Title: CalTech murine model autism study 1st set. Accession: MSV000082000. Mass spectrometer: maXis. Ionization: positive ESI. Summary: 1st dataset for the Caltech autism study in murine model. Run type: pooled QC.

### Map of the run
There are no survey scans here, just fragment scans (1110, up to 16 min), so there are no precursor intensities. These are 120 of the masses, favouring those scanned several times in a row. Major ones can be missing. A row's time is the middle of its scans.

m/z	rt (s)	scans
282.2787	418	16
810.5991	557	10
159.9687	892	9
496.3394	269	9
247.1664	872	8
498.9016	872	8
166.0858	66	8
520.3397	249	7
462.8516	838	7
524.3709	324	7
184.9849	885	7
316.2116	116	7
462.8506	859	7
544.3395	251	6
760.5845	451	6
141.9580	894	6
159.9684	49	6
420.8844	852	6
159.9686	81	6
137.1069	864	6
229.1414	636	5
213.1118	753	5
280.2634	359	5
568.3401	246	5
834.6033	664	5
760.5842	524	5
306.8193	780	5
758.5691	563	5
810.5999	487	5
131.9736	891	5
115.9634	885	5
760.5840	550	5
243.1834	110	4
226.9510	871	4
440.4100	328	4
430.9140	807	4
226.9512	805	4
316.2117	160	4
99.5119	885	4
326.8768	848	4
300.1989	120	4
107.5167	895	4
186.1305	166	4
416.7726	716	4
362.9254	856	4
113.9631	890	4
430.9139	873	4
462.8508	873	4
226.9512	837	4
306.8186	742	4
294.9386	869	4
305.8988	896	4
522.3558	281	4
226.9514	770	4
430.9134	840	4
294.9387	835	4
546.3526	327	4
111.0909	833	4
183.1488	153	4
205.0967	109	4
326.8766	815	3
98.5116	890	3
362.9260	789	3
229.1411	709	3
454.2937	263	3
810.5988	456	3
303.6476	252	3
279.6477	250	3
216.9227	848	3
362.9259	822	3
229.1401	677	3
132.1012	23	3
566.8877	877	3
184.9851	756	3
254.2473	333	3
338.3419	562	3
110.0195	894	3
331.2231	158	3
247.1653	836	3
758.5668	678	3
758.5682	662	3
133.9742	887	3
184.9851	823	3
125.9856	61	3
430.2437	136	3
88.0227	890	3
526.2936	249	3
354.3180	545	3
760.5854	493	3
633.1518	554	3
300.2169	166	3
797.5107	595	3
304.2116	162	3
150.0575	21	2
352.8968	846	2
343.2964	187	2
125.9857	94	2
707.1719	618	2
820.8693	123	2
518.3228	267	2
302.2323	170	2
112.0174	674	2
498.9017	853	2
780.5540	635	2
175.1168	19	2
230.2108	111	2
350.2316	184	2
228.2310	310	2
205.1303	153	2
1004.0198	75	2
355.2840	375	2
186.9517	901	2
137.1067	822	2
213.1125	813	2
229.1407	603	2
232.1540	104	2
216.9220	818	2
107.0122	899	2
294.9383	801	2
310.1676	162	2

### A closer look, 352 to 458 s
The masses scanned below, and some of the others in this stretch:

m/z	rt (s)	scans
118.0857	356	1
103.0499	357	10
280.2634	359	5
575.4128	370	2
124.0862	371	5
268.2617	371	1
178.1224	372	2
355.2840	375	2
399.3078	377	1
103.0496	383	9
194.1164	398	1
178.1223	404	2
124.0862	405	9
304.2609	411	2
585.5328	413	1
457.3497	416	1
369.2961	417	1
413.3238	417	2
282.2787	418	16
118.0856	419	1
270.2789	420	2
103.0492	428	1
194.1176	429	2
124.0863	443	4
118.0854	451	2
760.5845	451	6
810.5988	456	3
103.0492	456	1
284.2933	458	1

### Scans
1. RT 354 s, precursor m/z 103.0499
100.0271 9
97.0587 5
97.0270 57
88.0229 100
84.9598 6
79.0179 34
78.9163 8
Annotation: Ion formula probably C3H7N2O2+. This scan alone may not settle the call. Some main peaks are unassigned, so the spectrum may be mixed.

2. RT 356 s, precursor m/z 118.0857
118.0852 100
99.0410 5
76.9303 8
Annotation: Ion formula probably C5H12NO2+. This scan alone may not settle the call.

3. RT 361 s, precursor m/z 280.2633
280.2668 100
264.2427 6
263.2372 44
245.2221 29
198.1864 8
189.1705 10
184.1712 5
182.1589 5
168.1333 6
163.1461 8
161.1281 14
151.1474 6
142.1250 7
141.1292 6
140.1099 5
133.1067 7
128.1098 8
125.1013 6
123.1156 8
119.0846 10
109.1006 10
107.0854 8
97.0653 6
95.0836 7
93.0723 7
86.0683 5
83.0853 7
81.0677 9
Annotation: Neutral losses: NH3 to 263.2372. No formula scored well. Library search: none.

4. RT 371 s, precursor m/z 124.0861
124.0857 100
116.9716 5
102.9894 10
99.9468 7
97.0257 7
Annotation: Ion formula probably C6H10N3+.

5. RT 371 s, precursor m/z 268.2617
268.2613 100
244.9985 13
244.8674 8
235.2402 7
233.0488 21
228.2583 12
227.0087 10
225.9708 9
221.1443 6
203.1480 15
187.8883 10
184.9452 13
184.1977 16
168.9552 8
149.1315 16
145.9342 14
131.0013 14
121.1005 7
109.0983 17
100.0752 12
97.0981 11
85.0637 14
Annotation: Ion formula probably C17H34NO+. This scan alone may not settle the call. Some main peaks are unassigned, so the spectrum may be mixed.

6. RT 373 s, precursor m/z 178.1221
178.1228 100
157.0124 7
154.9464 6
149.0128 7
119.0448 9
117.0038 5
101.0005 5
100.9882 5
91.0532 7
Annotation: Ion formula probably C11H16NO+.

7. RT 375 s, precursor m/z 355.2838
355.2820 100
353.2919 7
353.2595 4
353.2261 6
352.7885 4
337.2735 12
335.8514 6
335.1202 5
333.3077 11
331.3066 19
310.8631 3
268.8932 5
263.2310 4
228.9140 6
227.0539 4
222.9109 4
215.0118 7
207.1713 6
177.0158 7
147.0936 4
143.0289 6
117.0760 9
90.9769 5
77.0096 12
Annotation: Ion formula probably C21H39O4+.

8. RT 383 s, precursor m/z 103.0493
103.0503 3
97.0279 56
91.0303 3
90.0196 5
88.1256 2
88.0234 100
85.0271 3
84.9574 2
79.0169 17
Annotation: Ion formula probably C3H7N2O2+. This scan alone may not settle the call. Some main peaks are unassigned, so the spectrum may be mixed.

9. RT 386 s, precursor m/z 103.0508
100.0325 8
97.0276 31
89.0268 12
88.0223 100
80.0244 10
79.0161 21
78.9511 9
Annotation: Ion formula probably C3H7N2O2+. Some main peaks are unassigned, so the spectrum may be mixed.

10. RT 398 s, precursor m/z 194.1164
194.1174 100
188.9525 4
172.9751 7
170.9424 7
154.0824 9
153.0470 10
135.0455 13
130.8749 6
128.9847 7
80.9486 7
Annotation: Ion formula probably C11H16NO2+. This scan alone may not settle the call.

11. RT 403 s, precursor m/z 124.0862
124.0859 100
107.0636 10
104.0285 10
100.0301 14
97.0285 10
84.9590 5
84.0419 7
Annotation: The ion is C6H10N3+. This scan alone may not settle the call.

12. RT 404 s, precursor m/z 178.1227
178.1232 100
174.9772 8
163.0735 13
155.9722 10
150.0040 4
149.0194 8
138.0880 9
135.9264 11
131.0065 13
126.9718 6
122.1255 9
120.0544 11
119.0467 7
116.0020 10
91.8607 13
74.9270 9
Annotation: Ion formula probably C11H16NO+. This scan alone may not settle the call.

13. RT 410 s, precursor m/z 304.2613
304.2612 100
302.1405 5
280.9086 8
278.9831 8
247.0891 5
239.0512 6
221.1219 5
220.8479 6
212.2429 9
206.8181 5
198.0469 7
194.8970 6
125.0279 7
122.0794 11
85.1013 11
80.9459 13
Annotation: The ion is C18H35NNaO+. Another ion of the same compound would help confirm this.

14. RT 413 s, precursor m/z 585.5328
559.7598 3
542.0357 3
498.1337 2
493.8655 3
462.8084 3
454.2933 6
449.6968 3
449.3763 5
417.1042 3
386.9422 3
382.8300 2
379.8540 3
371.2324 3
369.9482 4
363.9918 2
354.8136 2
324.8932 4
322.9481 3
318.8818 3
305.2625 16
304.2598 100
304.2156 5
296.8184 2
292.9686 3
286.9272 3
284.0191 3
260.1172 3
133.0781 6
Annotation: Ion formula probably C36H70N2NaO2+. Another ion of the same compound would help confirm this.
Peak assignments: 304.2598 C18H35NNaO+

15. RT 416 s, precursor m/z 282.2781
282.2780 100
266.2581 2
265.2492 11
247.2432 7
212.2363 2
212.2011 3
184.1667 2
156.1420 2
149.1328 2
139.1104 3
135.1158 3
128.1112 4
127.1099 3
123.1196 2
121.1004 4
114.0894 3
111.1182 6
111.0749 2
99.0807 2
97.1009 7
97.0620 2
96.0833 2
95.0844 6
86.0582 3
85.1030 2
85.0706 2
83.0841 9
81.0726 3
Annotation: The ion is C18H36NO+. This scan alone may not settle the call.

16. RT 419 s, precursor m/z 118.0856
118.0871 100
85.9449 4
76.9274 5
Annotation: Ion formula probably C5H12NO2+. This scan alone may not settle the call.

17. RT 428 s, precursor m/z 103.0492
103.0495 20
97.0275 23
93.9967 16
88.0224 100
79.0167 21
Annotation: Ion formula probably C3H7N2O2+. This scan alone may not settle the call. Some main peaks are unassigned, so the spectrum may be mixed.

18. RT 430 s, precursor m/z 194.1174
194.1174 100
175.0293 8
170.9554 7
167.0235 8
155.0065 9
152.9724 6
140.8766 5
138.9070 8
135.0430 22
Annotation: Ion formula probably C11H16NO2+.

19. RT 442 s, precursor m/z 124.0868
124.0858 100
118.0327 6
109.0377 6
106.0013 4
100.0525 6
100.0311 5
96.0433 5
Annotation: Ion formula probably C6H10N3+.

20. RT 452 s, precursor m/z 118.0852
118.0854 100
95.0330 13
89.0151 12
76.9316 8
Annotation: The ion is C5H12NO2+. This scan alone may not settle the call.

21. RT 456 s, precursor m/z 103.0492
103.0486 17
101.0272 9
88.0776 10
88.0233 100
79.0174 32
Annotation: Ion formula probably C3H7N2O2+. This scan alone may not settle the call. Some main peaks are unassigned, so the spectrum may be mixed.

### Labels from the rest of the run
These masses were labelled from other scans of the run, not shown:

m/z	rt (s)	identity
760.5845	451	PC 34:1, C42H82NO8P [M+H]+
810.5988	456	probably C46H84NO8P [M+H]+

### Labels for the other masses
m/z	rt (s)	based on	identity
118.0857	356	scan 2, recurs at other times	tentatively C5H12NO2+ (perhaps background, or a peak's tail)
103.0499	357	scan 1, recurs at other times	tentatively C3H7N2O2+ (the spectrum may be mixed) (perhaps background, or a peak's tail)
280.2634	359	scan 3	not assigned
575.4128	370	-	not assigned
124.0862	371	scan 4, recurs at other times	tentatively C6H10N3+ (perhaps background, or a peak's tail)
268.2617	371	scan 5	tentatively C17H34NO+ (the spectrum may be mixed)
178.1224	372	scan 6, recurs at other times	tentatively C11H16NO+ (perhaps background, or a peak's tail)
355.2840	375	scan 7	tentatively C21H39O4+
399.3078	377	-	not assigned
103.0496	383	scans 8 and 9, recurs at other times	tentatively C3H7N2O2+ (the spectrum may be mixed) (perhaps background, or a peak's tail)
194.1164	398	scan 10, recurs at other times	tentatively C11H16NO2+ (perhaps background, or a peak's tail)
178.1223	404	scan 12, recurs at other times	tentatively C11H16NO+ (perhaps background, or a peak's tail)
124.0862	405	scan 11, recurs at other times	probably C6H10N3+ (perhaps background, or a peak's tail)
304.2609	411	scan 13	probably C18H35NNaO+
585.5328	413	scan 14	tentatively C36H70N2NaO2+
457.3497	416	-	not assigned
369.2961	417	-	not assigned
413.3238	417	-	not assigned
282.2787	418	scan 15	probably C18H36NO+
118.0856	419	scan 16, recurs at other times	tentatively C5H12NO2+ (perhaps background, or a peak's tail)
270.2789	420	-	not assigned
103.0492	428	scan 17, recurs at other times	tentatively C3H7N2O2+ (the spectrum may be mixed) (perhaps background, or a peak's tail)
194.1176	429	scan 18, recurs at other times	tentatively C11H16NO2+ (perhaps background, or a peak's tail)
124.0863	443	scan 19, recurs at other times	tentatively C6H10N3+ (perhaps background, or a peak's tail)
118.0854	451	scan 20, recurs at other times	probably C5H12NO2+ (perhaps background, or a peak's tail)
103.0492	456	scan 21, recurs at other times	tentatively C3H7N2O2+ (the spectrum may be mixed) (perhaps background, or a peak's tail)
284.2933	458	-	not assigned